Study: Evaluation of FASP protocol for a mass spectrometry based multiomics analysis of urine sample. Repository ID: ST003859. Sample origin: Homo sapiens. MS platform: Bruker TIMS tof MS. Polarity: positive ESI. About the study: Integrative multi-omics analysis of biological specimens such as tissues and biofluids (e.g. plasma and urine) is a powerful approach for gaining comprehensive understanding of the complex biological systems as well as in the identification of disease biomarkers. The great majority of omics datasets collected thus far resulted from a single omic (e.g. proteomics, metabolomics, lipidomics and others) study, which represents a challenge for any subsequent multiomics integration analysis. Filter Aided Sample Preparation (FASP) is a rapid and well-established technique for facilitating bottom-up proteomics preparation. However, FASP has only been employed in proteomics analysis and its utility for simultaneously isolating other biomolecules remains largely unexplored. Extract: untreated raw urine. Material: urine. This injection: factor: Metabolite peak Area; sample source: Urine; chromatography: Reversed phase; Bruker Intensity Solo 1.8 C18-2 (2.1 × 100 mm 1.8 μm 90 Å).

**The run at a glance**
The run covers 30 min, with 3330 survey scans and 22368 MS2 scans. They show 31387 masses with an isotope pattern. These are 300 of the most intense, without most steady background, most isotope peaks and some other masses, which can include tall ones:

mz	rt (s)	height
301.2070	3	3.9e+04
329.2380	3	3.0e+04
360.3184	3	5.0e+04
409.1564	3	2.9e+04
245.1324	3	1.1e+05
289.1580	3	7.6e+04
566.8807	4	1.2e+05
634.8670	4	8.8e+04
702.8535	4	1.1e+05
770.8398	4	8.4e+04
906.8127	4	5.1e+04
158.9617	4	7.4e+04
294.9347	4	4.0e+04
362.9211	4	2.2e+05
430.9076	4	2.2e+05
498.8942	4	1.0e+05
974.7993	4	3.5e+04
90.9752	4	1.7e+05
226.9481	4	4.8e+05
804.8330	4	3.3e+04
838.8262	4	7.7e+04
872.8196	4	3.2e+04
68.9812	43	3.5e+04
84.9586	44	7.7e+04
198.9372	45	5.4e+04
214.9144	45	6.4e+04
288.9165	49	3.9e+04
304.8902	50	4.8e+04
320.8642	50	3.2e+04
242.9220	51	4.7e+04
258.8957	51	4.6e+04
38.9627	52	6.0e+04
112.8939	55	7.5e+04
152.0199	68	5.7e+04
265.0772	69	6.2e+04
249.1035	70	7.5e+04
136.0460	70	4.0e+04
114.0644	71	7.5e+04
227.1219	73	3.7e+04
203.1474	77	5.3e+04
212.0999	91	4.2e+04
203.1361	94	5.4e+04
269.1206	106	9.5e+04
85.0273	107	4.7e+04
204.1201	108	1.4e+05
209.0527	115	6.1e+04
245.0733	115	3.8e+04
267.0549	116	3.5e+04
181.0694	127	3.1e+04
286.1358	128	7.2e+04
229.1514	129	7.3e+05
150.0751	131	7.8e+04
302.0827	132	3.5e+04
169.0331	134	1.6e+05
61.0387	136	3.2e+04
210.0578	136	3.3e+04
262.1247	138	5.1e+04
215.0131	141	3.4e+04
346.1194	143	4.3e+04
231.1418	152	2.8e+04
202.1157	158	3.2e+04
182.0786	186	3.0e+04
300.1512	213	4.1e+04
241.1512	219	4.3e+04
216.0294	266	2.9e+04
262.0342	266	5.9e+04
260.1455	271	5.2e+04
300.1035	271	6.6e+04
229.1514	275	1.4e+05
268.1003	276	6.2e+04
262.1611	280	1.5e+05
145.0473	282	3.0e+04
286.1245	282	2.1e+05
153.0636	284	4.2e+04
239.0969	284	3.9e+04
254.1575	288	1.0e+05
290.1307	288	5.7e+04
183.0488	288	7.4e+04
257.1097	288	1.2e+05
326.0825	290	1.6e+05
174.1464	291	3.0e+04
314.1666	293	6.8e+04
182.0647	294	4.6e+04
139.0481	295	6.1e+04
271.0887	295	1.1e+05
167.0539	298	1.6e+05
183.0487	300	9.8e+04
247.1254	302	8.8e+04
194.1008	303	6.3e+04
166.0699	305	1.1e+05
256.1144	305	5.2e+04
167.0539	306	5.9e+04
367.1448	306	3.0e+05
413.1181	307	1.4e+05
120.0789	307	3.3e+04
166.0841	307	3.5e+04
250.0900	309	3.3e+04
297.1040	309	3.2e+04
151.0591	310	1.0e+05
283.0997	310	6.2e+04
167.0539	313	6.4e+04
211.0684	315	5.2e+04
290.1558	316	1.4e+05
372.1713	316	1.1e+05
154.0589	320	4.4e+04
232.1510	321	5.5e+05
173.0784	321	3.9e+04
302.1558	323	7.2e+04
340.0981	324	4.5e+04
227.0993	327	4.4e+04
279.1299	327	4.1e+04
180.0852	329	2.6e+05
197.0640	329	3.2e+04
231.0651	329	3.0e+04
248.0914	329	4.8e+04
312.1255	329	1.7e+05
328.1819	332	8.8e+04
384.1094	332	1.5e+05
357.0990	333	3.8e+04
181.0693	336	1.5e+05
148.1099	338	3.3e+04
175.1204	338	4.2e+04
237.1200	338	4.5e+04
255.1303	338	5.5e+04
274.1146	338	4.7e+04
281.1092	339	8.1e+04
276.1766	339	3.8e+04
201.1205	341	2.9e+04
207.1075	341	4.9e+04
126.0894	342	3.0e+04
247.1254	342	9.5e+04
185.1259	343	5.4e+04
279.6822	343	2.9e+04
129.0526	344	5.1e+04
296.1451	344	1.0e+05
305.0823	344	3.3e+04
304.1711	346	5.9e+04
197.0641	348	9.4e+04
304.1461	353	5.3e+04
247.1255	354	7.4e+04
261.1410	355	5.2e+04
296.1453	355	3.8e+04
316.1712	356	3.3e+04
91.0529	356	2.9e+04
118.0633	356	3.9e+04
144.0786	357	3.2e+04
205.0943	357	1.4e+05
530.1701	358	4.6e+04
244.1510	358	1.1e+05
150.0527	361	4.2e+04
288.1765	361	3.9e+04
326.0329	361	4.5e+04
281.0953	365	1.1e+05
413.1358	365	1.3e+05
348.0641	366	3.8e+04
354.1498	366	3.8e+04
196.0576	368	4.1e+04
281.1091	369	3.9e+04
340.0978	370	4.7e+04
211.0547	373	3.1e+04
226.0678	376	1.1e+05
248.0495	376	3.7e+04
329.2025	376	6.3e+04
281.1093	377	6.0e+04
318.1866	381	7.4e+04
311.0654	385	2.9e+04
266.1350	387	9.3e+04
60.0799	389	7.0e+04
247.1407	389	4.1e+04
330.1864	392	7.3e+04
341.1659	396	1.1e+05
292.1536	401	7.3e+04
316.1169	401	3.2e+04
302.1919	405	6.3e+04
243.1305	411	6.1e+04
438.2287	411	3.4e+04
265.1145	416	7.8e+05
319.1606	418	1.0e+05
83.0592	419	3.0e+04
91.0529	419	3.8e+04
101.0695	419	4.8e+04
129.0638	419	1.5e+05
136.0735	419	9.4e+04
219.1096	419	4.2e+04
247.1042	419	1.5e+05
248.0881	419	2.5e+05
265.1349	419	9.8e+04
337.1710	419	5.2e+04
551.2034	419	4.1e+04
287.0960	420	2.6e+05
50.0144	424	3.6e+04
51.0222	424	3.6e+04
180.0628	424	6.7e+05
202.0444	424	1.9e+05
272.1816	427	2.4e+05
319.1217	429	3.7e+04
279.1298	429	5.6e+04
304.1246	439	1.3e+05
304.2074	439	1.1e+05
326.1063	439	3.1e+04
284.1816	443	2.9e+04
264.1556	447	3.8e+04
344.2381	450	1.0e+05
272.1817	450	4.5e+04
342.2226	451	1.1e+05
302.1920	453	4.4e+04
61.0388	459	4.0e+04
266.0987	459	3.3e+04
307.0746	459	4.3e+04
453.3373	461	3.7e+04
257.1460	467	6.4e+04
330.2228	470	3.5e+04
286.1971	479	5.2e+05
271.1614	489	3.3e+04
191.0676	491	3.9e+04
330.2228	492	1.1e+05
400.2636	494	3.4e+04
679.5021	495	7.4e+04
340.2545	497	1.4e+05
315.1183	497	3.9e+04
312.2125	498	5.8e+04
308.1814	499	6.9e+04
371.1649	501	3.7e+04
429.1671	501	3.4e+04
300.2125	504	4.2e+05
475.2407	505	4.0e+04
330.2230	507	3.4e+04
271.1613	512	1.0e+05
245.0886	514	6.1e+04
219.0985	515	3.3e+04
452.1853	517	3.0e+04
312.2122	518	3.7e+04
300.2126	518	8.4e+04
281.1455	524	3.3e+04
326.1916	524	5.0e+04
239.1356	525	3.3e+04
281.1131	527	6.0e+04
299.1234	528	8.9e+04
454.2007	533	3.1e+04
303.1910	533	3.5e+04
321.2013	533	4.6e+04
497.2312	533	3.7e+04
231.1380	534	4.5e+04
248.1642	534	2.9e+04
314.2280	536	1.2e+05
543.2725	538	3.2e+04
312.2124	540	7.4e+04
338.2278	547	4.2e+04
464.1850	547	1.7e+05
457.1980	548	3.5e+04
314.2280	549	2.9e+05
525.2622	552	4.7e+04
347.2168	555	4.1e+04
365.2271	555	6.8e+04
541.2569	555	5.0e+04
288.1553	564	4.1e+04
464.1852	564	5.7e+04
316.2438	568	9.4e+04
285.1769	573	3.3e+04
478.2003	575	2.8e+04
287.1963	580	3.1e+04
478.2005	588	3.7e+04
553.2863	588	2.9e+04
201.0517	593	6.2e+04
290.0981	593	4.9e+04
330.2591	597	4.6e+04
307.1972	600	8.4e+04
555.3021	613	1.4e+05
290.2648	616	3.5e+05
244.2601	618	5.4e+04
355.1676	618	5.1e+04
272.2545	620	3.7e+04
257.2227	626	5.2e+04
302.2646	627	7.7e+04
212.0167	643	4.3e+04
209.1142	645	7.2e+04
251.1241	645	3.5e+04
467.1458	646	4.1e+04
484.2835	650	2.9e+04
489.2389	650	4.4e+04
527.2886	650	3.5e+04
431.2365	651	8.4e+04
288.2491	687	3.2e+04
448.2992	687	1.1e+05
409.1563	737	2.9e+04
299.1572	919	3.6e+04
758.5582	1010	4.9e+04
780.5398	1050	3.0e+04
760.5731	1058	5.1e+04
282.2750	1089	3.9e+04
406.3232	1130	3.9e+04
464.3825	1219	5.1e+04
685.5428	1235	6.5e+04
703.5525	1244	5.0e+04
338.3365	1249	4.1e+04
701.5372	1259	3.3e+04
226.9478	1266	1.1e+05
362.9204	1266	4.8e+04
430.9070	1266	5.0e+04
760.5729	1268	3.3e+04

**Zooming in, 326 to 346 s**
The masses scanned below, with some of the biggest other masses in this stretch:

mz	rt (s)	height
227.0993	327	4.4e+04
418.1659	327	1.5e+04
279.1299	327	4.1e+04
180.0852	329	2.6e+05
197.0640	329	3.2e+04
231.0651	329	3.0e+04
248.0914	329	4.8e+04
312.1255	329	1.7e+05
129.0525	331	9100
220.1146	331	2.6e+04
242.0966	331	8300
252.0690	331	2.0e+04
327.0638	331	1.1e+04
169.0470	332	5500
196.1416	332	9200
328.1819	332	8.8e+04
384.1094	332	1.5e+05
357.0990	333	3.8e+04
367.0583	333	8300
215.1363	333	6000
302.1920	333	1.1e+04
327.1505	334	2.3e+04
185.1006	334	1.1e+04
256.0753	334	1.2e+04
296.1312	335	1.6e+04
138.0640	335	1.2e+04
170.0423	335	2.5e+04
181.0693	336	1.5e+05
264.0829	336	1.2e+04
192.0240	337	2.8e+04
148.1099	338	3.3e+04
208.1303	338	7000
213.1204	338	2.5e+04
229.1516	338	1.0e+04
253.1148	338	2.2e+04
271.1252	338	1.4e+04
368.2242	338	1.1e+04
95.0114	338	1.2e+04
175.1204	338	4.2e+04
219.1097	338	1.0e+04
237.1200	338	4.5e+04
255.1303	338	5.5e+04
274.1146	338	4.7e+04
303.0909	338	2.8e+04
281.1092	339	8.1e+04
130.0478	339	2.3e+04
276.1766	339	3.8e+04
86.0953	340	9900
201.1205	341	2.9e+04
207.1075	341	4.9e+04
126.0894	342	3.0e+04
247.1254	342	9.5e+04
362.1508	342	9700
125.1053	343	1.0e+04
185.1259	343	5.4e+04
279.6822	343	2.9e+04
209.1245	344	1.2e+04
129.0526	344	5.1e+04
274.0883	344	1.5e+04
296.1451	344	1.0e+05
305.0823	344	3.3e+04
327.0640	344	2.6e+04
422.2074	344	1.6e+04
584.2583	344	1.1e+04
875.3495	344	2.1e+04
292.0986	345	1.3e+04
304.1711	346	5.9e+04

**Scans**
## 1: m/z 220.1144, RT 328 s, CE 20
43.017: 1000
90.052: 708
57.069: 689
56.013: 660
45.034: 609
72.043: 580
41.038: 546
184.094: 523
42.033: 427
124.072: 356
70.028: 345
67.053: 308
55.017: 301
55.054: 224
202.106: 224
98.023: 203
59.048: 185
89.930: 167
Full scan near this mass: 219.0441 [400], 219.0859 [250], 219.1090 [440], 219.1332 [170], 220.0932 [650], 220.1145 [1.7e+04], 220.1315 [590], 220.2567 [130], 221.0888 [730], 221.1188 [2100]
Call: C9H18NO5+; most likely C9H17NO5 as [M+H]+. No structure assigned.
Possible structures for C9H17NO5 [M+H]+ (probability):
pantothenic acid, CC(C)(CO)C(O)C(=O)NCCC(=O)O, p=22%
other, p=78%
Peaks:
202.106 C9H16NO4+
184.094 C9H14NO3+
98.023 C4H4NO2+
72.043 C3H6NO+
70.028 C3H4NO+
67.053 C5H7+
59.048 C3H7O+
57.069 C4H9+
56.013 C2H2NO+
55.054 C4H7+
55.017 C3H3O+
45.034 C2H5O+
43.017 C2H3O+
42.033 C2H4N+
41.038 C3H5+

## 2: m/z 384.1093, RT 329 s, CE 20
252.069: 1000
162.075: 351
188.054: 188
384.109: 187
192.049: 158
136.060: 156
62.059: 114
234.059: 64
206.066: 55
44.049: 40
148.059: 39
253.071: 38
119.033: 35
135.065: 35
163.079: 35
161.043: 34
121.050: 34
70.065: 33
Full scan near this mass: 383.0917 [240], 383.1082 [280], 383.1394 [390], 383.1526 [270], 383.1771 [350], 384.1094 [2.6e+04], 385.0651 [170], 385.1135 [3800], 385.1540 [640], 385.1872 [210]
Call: S-N6-succinyladenosine, O=C(O)CC(Nc1ncnc2c1ncn2C1OC(CO)C(O)C1O)C(=O)O; C14H17N5O8, [M+H]+. No standard was run. Likely class: Purine nucleosides.
Possible structures for C14H17N5O8 [M+H]+ (probability):
S-N6-succinyladenosine, O=C(O)CC(Nc1ncnc2c1ncn2C1OC(CO)C(O)C1O)C(=O)O, p=94%
other, p=6%
Peaks:
384.109 C14H18N5O8+ (precursor)
62.059 C2H8NO+
44.049 C2H6N+

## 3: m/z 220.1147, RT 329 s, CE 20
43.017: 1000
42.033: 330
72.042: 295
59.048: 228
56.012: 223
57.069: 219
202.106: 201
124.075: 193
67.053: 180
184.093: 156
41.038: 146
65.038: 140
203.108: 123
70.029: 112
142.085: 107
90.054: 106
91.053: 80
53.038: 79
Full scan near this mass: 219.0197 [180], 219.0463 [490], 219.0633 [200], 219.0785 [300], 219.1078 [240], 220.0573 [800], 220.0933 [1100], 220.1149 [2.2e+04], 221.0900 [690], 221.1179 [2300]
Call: C9H18NO5+; most likely C9H17NO5 as [M+H]+. No structure assigned.
Possible structures for C9H17NO5 [M+H]+ (probability):
pantothenic acid, CC(C)(CO)C(O)C(=O)NCCC(=O)O, p=22%
other, p=78%
Peaks:
202.106 C9H16NO4+
142.085 C7H12NO2+
124.075 C7H10NO+
91.053 C7H7+
90.054 C3H8NO2+
72.042 C3H6NO+
70.029 C3H4NO+
67.053 C5H7+
65.038 C5H5+
59.048 C3H7O+
57.069 C4H9+
56.012 C2H2NO+
53.038 C4H5+
43.017 C2H3O+
42.033 C2H4N+
41.038 C3H5+

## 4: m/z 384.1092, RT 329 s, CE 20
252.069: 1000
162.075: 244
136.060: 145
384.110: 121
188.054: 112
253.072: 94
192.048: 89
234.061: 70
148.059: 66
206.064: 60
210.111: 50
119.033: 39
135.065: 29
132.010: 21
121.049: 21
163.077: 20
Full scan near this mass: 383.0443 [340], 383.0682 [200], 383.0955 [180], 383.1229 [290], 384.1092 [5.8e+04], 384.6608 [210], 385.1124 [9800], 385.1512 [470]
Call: S-N6-succinyladenosine, O=C(O)CC(Nc1ncnc2c1ncn2C1OC(CO)C(O)C1O)C(=O)O; C14H17N5O8, [M+H]+. No standard was run. Likely class: Purine nucleosides.
Possible structures for C14H17N5O8 [M+H]+ (probability):
S-N6-succinyladenosine, O=C(O)CC(Nc1ncnc2c1ncn2C1OC(CO)C(O)C1O)C(=O)O, p=95%
other, p=5%
Peaks:
384.110 C14H18N5O8+ (precursor)
210.111 C11H16NO3+
148.059 C5H10NO4+

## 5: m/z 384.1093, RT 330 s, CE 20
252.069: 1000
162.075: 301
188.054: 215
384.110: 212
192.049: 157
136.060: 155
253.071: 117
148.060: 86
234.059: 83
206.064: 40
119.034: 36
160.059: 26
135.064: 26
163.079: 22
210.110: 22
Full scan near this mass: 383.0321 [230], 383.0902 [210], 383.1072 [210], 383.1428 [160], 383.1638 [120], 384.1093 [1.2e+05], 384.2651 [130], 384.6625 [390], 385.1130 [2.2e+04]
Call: S-N6-succinyladenosine, O=C(O)CC(Nc1ncnc2c1ncn2C1OC(CO)C(O)C1O)C(=O)O; C14H17N5O8, [M+H]+. No standard was run. Likely class: Purine nucleosides.
Possible structures for C14H17N5O8 [M+H]+ (probability):
S-N6-succinyladenosine, O=C(O)CC(Nc1ncnc2c1ncn2C1OC(CO)C(O)C1O)C(=O)O, p=96%
other, p=4%

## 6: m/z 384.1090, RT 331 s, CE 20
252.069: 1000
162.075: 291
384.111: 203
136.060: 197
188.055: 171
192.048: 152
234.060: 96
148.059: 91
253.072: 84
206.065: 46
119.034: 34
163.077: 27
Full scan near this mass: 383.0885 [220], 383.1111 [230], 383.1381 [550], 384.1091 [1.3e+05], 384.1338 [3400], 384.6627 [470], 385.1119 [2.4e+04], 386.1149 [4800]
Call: S-N6-succinyladenosine, O=C(O)CC(Nc1ncnc2c1ncn2C1OC(CO)C(O)C1O)C(=O)O; C14H17N5O8, [M+H]+. No standard was run. Likely class: Purine nucleosides.
Possible structures for C14H17N5O8 [M+H]+ (probability):
S-N6-succinyladenosine, O=C(O)CC(Nc1ncnc2c1ncn2C1OC(CO)C(O)C1O)C(=O)O, p=96%
other, p=4%

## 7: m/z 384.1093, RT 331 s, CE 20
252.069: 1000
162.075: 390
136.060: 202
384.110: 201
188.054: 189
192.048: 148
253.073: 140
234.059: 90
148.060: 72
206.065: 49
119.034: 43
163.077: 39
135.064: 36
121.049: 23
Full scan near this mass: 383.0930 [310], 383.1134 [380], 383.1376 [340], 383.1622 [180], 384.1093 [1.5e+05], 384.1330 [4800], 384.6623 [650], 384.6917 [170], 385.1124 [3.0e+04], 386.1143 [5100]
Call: S-N6-succinyladenosine, O=C(O)CC(Nc1ncnc2c1ncn2C1OC(CO)C(O)C1O)C(=O)O; C14H17N5O8, [M+H]+. No standard was run. Likely class: Purine nucleosides.
Possible structures for C14H17N5O8 [M+H]+ (probability):
S-N6-succinyladenosine, O=C(O)CC(Nc1ncnc2c1ncn2C1OC(CO)C(O)C1O)C(=O)O, p=96%
other, p=4%

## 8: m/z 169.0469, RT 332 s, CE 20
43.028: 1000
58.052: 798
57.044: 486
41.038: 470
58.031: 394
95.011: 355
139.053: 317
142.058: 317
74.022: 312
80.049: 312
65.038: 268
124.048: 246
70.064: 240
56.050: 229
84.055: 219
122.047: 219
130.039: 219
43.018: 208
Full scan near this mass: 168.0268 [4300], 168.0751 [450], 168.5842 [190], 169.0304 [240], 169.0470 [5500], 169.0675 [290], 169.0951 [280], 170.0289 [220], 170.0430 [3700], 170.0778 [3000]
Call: By mass alone: 74.022 C2H4NO2+, 57.044 C2H5N2+, 43.018 C2H3O+, 41.038 C3H5+. No formula scored well. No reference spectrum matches.

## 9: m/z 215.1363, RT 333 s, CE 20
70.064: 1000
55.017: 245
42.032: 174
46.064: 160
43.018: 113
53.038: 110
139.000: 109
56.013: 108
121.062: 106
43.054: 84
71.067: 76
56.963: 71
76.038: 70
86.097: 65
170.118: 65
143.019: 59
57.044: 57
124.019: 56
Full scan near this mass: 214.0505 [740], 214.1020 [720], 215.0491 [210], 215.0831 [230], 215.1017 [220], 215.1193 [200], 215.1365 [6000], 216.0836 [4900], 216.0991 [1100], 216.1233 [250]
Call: By mass alone: 86.097 C5H12N+, 76.038 C2H6NO2+, 70.064 C4H8N+, 57.044 C2H5N2+, 56.013 C2H2NO+, 55.017 C3H3O+, 46.064 C2H8N+, 43.054 C3H7+, 42.032 C2H4N+. Candidate ion formulas, none certain: C10H19N2O3+, score 0.29. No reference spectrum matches.

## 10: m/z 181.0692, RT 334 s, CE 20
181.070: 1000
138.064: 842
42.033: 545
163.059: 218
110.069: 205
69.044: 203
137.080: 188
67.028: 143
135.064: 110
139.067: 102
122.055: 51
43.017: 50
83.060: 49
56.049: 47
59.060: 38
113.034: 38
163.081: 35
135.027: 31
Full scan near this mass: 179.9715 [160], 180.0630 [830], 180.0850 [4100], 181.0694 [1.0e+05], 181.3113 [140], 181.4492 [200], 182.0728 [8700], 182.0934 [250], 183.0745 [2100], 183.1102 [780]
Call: The ion is C7H9N4O2+. Likely class: Imidazopyrimidines.
Peaks:
181.070 C7H9N4O2+ (precursor)
163.059 C7H7N4O+
138.064 C6H8N3O+
137.080 C6H9N4+
113.034 C4H5N2O2+
110.069 C5H8N3+
83.060 C4H7N2+
69.044 C3H5N2+
67.028 C3H3N2+
56.049 C3H6N+
43.017 C2H3O+
42.033 C2H4N+

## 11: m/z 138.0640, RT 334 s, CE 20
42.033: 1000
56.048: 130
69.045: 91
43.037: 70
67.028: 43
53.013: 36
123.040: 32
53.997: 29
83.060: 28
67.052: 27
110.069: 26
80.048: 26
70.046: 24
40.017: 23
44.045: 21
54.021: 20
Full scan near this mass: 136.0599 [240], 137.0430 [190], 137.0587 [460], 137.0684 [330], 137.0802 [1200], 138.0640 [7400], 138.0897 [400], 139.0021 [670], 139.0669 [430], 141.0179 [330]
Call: Comes out with scan 10, whose fragments include this mass, so it may be a piece formed before the scan. From this scan alone: The ion is C6H8N3O+. May be an in-source fragment.
Peaks:
69.045 C3H5N2+
67.028 C3H3N2+
56.048 C3H6N+
42.033 C2H4N+

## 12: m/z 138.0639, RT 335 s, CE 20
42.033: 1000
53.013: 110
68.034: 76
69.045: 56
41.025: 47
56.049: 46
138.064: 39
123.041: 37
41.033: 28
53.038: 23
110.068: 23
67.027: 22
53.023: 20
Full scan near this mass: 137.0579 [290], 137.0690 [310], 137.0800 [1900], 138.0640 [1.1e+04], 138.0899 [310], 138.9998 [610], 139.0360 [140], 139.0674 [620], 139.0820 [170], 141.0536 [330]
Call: Appears at about the same time as scan 10, whose fragments include this mass, so it may be a piece formed before the scan. Without that clue: C6H8N3O+; most likely C6H7N3O as [M+H]+. No structure assigned.
Peaks:
138.064 C6H8N3O+ (precursor)
69.045 C3H5N2+
56.049 C3H6N+
53.013 C2HN2+
42.033 C2H4N+

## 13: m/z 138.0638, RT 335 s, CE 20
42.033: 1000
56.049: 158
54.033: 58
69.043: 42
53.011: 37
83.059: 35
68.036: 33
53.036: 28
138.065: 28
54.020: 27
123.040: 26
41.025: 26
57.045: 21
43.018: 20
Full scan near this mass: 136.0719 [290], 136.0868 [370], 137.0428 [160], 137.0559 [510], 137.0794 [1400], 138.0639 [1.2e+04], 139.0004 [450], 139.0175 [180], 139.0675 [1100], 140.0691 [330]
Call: Appears at about the same time as scan 10, whose fragments include this mass, so it may be a piece broken off in the ion source. From this scan alone: C6H8N3O+; most likely C6H7N3O as [M+H]+. No structure assigned.
Peaks:
138.065 C6H8N3O+ (precursor)
69.043 C3H5N2+
56.049 C3H6N+
54.033 C3H4N+
42.033 C2H4N+

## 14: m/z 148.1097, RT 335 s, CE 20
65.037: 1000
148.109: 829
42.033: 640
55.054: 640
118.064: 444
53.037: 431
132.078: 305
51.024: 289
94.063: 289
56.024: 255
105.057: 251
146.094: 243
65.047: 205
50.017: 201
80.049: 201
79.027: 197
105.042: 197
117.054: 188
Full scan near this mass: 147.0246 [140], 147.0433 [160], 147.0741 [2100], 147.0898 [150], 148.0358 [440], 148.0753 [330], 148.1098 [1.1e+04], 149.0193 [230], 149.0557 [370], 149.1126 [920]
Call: The ion is C10H14N+. A better scan would help confirm this.
Possible structures for C10H13N [M+H]+ (probability):
N-methyl-1,2,3,4-tetrahydroquinoline, CN1CCCc2ccccc21, p=15%
4-azapentacyclo[5.4.0.02,6.03,10.05,9]undecane, C1C2C3CC4C1C1C2NC3C41, p=11%
3,7-dimethylocta-2,4,6-trienenitrile, CC(C)=CC=CC(C)=CC#N, p=7%
other, p=67%
Peaks:
148.109 C10H14N+ (precursor)
118.064 C8H8N+
94.063 C6H8N+
80.049 C5H6N+
65.037 C5H5+
55.054 C4H7+
53.037 C4H5+
51.024 C4H3+
42.033 C2H4N+

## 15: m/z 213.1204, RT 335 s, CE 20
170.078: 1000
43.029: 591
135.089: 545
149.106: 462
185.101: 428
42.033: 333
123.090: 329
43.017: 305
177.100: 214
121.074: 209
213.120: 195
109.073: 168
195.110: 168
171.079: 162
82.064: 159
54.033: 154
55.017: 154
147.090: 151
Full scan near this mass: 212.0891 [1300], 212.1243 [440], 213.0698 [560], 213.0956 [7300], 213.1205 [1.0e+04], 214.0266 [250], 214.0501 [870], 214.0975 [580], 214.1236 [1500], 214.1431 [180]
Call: C10H17N2O3+; most likely C10H16N2O3 as [M+H]+. No structure assigned.
Peaks:
213.120 C10H17N2O3+ (precursor)
195.110 C10H15N2O2+
177.100 C10H13N2O+
149.106 C9H13N2+
147.090 C9H11N2+
135.089 C8H11N2+
123.090 C7H11N2+
121.074 C7H9N2+
82.064 C5H8N+
55.017 C3H3O+
54.033 C3H4N+
43.017 C2H3O+
42.033 C2H4N+

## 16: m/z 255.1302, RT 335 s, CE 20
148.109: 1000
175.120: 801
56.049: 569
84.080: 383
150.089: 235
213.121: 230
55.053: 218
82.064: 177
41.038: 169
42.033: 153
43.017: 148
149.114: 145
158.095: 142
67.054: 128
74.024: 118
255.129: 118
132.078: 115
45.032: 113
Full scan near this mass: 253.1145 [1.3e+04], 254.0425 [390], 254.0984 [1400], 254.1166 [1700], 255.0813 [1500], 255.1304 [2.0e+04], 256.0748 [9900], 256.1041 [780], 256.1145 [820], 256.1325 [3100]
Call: Tentative composition C12H19N2O4+. This ion alone may not settle the call.
Peaks:
213.121 C10H17N2O3+
158.095 C11H12N+
132.078 C9H10N+
84.080 C5H10N+
82.064 C5H8N+
74.024 C2H4NO2+
67.054 C5H7+
56.049 C3H6N+
55.053 C4H7+
45.032 C2H5O+
43.017 C2H3O+
42.033 C2H4N+
41.038 C3H5+

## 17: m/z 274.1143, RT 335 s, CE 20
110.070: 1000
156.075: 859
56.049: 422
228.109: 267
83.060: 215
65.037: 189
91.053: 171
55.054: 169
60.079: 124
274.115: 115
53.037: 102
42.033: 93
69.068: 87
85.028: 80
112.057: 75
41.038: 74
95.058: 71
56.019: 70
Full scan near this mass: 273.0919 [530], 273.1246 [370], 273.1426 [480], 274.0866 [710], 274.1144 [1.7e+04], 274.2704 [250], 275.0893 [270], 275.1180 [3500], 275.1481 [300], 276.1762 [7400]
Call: [M+H]+ of C14H15N3O3; a weak lead is O=C(Cc1ccccc1)NC(Cc1cnc[nH]1)C(=O)O or something close to it.
Possible structures for C14H15N3O3 [M+H]+ (probability):
O=C(Cc1ccccc1)NC(Cc1cnc[nH]1)C(=O)O, p=49%
other, p=51%
Peaks:
274.115 C14H16N3O3+ (precursor)
228.109 C13H14N3O+
156.075 C6H10N3O2+
110.070 C5H8N3+
95.058 C5H7N2+
91.053 C7H7+
85.028 C4H5O2+
83.060 C4H7N2+
69.068 C5H9+
65.037 C5H5+
60.079 C3H10N+
56.049 C3H6N+
55.054 C4H7+
53.037 C4H5+
42.033 C2H4N+
41.038 C3H5+

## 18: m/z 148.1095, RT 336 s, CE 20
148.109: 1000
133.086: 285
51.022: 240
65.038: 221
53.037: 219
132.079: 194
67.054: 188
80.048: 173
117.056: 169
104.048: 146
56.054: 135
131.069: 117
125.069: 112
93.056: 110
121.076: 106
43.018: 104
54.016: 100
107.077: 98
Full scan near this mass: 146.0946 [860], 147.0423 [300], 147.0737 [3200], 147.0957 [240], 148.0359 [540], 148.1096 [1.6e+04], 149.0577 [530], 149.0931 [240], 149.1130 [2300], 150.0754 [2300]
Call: Elutes with scan 16, which has this ion among its fragments, so it may be a piece broken off in the ion source. Going by this scan only: Precursor loses C5H8 to 80.048. Candidate ion formulas, none certain: C10H14N+, score 0.52. Under C10H14N+: peaks explained: 132.079 C9H10N+, 104.048 C7H6N+, 80.048 C5H6N+, 67.054 C5H7+, 65.038 C5H5+, 53.037 C4H5+, 51.022 C4H3+. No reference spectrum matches.

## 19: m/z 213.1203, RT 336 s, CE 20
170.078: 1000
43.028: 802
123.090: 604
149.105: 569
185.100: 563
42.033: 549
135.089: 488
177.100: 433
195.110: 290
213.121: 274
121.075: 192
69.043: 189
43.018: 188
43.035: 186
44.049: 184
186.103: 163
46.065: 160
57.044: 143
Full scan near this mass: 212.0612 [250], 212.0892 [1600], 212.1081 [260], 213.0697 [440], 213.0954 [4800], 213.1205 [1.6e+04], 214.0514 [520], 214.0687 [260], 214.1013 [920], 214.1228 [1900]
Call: Elutes with scan 16, whose fragments include this mass, so it may be a piece broken off in the ion source. Without that clue: C10H17N2O3+; most likely C10H16N2O3 as [M+H]+. No structure assigned.
Peaks:
213.121 C10H17N2O3+ (precursor)
195.110 C10H15N2O2+
177.100 C10H13N2O+
149.105 C9H13N2+
135.089 C8H11N2+
123.090 C7H11N2+
121.075 C7H9N2+
69.043 C3H5N2+
57.044 C2H5N2+
46.065 C2H8N+
44.049 C2H6N+
43.018 C2H3O+
42.033 C2H4N+

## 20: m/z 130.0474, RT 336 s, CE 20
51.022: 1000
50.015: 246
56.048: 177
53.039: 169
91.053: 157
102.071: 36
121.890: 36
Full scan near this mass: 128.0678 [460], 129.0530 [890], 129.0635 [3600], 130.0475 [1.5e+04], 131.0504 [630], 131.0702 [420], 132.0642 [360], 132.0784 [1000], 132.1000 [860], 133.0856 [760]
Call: C5H8NO3+; most likely C5H7NO3 as [M+H]+. No structure assigned.
Possible structures for C5H7NO3 [M+H]+ (probability):
Pyroglutamic acid, O=C1CCC(C(=O)O)N1, p=10%
4-hydroxy-2,3-dihydro-1H-pyrrole-2-carboxylic acid, O=C(O)C1CC(O)=CN1, p=4%
other, p=86%
Peaks:
56.048 C3H6N+
53.039 C4H5+
51.022 C4H3+

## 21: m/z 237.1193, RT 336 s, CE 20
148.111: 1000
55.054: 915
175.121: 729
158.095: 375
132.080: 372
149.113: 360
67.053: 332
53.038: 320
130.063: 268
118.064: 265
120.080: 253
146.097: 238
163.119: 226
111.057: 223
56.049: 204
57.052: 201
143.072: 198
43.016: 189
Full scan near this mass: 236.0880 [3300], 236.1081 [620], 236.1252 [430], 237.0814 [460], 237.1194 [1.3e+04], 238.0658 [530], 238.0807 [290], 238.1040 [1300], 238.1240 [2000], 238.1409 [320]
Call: The ion is C12H17N2O3+. A better scan would help confirm this.
Possible structures for C12H18N2O4 [M+H-H2O]+ (probability):
pyrraline, NC(CCCCn1c(C=O)ccc1CO)C(=O)O, p=23%
other, p=77%
Peaks:
175.121 C11H15N2+
158.095 C11H12N+
148.111 C10H14N+
146.097 C10H12N+
132.080 C9H10N+
130.063 C9H8N+
120.080 C8H10N+
118.064 C8H8N+
67.053 C5H7+
56.049 C3H6N+
55.054 C4H7+
53.038 C4H5+
43.016 C2H3O+

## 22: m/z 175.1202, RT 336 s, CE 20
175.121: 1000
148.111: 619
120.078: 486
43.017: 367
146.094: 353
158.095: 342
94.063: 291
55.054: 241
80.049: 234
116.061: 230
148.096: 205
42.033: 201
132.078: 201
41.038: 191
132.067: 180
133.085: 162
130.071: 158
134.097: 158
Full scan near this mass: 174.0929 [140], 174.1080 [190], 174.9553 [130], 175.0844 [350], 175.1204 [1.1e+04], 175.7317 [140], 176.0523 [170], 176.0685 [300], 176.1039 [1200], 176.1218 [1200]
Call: Comes out with scan 16, whose fragments include this mass, so it may be a piece broken off in the ion source. Without that clue: Tentative composition C11H15N2+. May be an in-source fragment.
Peaks:
175.121 C11H15N2+ (precursor)
158.095 C11H12N+
148.111 C10H14N+
146.094 C10H12N+
134.097 C9H12N+
80.049 C5H6N+
55.054 C4H7+
42.033 C2H4N+
41.038 C3H5+

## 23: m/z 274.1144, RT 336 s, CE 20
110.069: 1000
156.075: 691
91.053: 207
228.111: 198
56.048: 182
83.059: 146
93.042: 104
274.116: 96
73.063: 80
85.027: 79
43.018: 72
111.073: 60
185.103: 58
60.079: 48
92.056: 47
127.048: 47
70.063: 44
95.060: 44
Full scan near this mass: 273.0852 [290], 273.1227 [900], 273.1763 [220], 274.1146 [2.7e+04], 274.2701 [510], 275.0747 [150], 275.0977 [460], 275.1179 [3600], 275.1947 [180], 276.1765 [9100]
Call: [M+H]+ of C14H15N3O3; a weak lead is O=C(Cc1ccccc1)NC(Cc1cnc[nH]1)C(=O)O or something close to it. Likely class: Carboxylic acids and derivatives.
Possible structures for C14H15N3O3 [M+H]+ (probability):
O=C(Cc1ccccc1)NC(Cc1cnc[nH]1)C(=O)O, p=50%
other, p=50%
Peaks:
274.116 C14H16N3O3+ (precursor)
228.111 C13H14N3O+
156.075 C6H10N3O2+
127.048 C5H7N2O2+
110.069 C5H8N3+
95.060 C5H7N2+
91.053 C7H7+
85.027 C4H5O2+
83.059 C4H7N2+
70.063 C4H8N+
60.079 C3H10N+
56.048 C3H6N+
43.018 C2H3O+

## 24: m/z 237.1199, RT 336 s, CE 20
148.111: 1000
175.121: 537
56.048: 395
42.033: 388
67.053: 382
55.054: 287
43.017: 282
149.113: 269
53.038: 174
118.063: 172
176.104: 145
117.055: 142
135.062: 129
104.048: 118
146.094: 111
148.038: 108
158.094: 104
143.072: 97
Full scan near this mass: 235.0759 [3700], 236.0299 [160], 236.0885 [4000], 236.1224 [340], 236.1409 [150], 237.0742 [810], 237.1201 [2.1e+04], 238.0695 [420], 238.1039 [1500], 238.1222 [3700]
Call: The ion is C12H17N2O3+. A better scan would help confirm this.
Possible structures for C12H18N2O4 [M+H-H2O]+ (probability):
pyrraline, NC(CCCCn1c(C=O)ccc1CO)C(=O)O, p=23%
other, p=77%
Peaks:
175.121 C11H15N2+
158.094 C11H12N+
148.111 C10H14N+
148.038 C8H6NO2+
146.094 C10H12N+
117.055 C5H9O3+
104.048 C7H6N+
67.053 C5H7+
56.048 C3H6N+
55.054 C4H7+
53.038 C4H5+
43.017 C2H3O+
42.033 C2H4N+

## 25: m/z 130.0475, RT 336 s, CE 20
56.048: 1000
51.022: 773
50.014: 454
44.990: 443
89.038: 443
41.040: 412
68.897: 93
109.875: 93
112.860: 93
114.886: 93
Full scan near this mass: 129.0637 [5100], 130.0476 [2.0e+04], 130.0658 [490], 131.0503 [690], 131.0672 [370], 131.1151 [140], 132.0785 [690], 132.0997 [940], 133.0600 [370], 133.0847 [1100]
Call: C5H8NO3+; most likely C5H7NO3 as [M+H]+. No structure assigned. A better scan would help confirm this.
Possible structures for C5H7NO3 [M+H]+ (probability):
Pyroglutamic acid, O=C1CCC(C(=O)O)N1, p=9%
4-hydroxy-2,3-dihydro-1H-pyrrole-2-carboxylic acid, O=C(O)C1CC(O)=CN1, p=4%
other, p=87%
Peaks:
56.048 C3H6N+
51.022 C4H3+
41.040 C3H5+

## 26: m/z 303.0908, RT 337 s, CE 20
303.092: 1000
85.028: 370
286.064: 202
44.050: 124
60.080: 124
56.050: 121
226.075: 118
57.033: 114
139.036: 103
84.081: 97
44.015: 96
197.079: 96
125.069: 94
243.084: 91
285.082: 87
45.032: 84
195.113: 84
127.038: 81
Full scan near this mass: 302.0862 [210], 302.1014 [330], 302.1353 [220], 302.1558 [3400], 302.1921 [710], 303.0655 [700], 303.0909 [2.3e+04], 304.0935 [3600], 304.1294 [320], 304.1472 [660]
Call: C13H16N2NaO5+; most likely C13H16N2O5 as [M+Na]+. No structure assigned. Likely class: Carboxylic acids and derivatives. This ion alone may not settle the call.
Peaks:
303.092 C13H16N2NaO5+ (precursor)
285.082 C13H14N2NaO4+
195.113 C10H15N2O2+
139.036 C5H8NaO3+
127.038 C6H7O3+
85.028 C4H5O2+
84.081 C5H10N+
60.080 C3H10N+
57.033 C3H5O+
56.050 C3H6N+
45.032 C2H5O+
44.050 C2H6N+

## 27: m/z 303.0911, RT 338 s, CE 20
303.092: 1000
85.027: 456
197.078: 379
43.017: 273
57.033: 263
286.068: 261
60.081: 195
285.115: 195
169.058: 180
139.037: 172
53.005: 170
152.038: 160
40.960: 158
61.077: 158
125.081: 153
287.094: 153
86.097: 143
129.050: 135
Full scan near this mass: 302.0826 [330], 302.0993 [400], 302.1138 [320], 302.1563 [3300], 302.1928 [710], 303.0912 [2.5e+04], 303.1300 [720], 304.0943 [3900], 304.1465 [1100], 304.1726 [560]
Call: C13H16N2NaO5+; most likely C13H16N2O5 as [M+Na]+. No structure assigned. Likely class: Carboxylic acids and derivatives. This ion alone may not settle the call.
Peaks:
303.092 C13H16N2NaO5+ (precursor)
286.068 C13H13NNaO5+
169.058 C5H10N2NaO3+
129.050 C4H10NaO3+
86.097 C5H12N+
61.077 C2H9N2+
60.081 C3H10N+
57.033 C3H5O+
43.017 C2H3O+

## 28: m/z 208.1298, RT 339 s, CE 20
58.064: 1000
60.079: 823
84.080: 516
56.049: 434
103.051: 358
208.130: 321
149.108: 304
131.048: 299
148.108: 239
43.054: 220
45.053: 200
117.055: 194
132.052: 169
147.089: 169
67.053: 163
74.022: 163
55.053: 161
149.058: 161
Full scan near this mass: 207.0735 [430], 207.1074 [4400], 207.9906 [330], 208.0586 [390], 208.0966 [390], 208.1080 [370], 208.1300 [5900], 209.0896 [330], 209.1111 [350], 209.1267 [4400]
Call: Tentative composition C12H18NO2+. The call may need more than this one scan.
Peaks:
208.130 C12H18NO2+ (precursor)
149.058 C9H9O2+
131.048 C9H7O+
84.080 C5H10N+
74.022 C2H4NO2+
67.053 C5H7+
60.079 C3H10N+
58.064 C3H8N+
56.049 C3H6N+
55.053 C4H7+
43.054 C3H7+

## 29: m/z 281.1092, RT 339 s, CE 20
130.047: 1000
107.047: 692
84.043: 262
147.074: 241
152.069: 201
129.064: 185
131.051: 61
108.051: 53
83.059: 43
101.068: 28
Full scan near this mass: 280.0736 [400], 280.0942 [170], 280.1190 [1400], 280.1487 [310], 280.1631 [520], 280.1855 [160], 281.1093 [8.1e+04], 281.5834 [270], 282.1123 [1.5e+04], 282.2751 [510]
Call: Appears at about the same time as scan 26, and the two masses fit one molecule, C13H16N2O5, as [M+Na]+ there and [M+H]+ here. So this ion is probably C13H17N2O5+.
Possible structures for C13H16N2O5 [M+H]+ (probability):
NC(=O)CCC(NC(=O)Cc1ccc(O)cc1)C(=O)O (in silico), p=21%
3-hydroxyphenylacetoylglutamine, NC(=O)CCC(NC(=O)Cc1cccc(O)c1)C(=O)O, p=8%
other, p=71%
Peaks:
152.069 C8H10NO2+
130.047 C5H8NO3+
129.064 C5H9N2O2+
107.047 C7H7O+
84.043 C4H6NO+
83.059 C4H7N2+

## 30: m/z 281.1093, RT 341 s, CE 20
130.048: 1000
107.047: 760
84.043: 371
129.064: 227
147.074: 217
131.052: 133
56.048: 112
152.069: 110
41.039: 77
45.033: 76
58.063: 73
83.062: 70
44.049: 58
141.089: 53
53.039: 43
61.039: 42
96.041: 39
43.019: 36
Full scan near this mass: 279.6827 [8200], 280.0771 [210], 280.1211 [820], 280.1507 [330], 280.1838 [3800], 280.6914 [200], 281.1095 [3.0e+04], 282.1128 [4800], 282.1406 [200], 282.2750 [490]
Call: Comes out with scan 26, and the two masses fit one molecule, C13H16N2O5, as [M+Na]+ there and [M+H]+ here. The ion is then C13H17N2O5+.
Possible structures for C13H16N2O5 [M+H]+ (probability):
NC(=O)CCC(NC(=O)Cc1ccc(O)cc1)C(=O)O (in silico), p=21%
3-hydroxyphenylacetoylglutamine, NC(=O)CCC(NC(=O)Cc1cccc(O)c1)C(=O)O, p=8%
other, p=71%
Peaks:
152.069 C8H10NO2+
147.074 C5H11N2O3+
141.089 C8H13O2+
130.048 C5H8NO3+
129.064 C5H9N2O2+
107.047 C7H7O+
84.043 C4H6NO+
83.062 C4H7N2+
58.063 C3H8N+
56.048 C3H6N+
53.039 C4H5+
45.033 C2H5O+
44.049 C2H6N+
41.039 C3H5+

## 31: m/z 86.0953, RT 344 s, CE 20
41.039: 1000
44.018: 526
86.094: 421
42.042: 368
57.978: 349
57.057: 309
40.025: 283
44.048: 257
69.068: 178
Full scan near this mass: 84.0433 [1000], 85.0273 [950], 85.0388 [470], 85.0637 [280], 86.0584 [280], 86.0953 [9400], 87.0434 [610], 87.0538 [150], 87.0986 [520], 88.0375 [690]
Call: C5H12N+; most likely C5H11N as [M+H]+. No structure assigned.
Possible structures for C5H11N [M+H]+ (probability):
Cyclopentylamine, NC1CCCC1, p=44%
Piperidine, C1CCNCC1, p=14%
other, p=42%
Peaks:
86.094 C5H12N+ (precursor)
69.068 C5H9+
44.048 C2H6N+
41.039 C3H5+

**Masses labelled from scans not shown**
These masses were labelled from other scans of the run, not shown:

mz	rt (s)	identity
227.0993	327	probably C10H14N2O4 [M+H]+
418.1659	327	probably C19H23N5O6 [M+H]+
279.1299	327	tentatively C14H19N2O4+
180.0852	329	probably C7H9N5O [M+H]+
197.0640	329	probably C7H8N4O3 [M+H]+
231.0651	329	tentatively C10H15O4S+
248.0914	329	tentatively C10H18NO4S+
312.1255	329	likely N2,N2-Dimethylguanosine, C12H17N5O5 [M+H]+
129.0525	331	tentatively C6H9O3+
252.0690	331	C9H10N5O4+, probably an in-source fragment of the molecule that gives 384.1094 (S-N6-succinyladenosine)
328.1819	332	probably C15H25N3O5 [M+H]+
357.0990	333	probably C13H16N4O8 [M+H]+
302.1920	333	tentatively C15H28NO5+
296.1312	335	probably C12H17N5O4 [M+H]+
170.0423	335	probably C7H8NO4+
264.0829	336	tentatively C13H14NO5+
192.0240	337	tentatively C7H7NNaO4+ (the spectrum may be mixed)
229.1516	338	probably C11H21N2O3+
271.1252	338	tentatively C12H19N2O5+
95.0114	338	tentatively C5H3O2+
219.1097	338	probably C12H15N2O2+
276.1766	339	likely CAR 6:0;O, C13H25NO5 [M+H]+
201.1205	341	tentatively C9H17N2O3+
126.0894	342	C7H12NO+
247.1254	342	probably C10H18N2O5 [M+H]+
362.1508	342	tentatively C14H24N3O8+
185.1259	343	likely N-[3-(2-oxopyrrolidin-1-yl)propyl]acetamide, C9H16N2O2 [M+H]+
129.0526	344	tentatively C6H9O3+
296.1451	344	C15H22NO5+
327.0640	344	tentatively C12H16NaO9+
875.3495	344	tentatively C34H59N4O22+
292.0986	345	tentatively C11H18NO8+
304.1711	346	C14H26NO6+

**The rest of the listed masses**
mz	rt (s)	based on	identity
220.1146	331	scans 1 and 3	probably C9H17NO5 [M+H]+
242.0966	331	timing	probably [M+Na]+ of the molecule that gives 220.1146 (C9H17NO5)
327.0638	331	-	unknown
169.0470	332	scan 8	unknown
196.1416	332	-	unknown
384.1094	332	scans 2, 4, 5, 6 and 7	S-N6-succinyladenosine, C14H17N5O8 [M+H]+
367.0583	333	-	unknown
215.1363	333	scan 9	unknown
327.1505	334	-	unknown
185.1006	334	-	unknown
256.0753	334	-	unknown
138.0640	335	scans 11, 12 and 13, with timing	C6H8N3O+, probably an in-source fragment of the molecule that gives 181.0693 (C7H9N4O2+)
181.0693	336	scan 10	C7H9N4O2+
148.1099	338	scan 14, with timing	C10H14N+, probably an in-source fragment of the molecule that gives 255.1303 (tentatively C12H19N2O4+)
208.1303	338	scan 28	tentatively C12H18NO2+
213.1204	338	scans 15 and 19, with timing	C10H17N2O3+, probably an in-source fragment of the molecule that gives 255.1303 (tentatively C12H19N2O4+)
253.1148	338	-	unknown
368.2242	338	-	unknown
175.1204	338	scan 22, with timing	C11H15N2+, probably an in-source fragment of the molecule that gives 255.1303 (tentatively C12H19N2O4+)
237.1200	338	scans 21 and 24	probably C12H17N2O3+
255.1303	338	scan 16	tentatively C12H19N2O4+
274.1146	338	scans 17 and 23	tentatively O=C(Cc1ccccc1)NC(Cc1cnc[nH]1)C(=O)O or an isomer, C14H15N3O3 [M+H]+
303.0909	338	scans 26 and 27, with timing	probably [M+Na]+ of the molecule that gives 281.1092 (C13H16N2O5)
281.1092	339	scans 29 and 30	probably C13H16N2O5 [M+H]+
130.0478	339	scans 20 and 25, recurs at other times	probably C5H7NO3 [M+H]+ (perhaps background, or a peak's tail)
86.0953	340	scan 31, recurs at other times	probably C5H11N [M+H]+ (perhaps background, or a peak's tail)
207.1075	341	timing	probably [M+Na]+ of the molecule that gives 185.1259 (likely N-[3-(2-oxopyrrolidin-1-yl)propyl]acetamide)
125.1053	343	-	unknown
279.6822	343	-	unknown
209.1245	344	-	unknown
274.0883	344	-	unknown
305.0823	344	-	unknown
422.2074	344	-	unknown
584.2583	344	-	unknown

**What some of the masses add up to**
- At 331 s, 2 masses probably come from one molecule, C9H17NO5: 220.1146 [M+H]+ and 242.0966 [M+Na]+.
- At 332 s, 2 masses probably come from one molecule, S-N6-succinyladenosine (C14H17N5O8): 384.1094 [M+H]+ and 252.0690 fragment.
- At 339 s, 2 masses probably come from one molecule, C13H16N2O5: 281.1092 [M+H]+ and 303.0909 [M+Na]+.
- At 343 s, 2 masses probably come from one molecule, likely N-[3-(2-oxopyrrolidin-1-yl)propyl]acetamide (C9H16N2O2): 185.1259 [M+H]+ and 207.1075 [M+Na]+.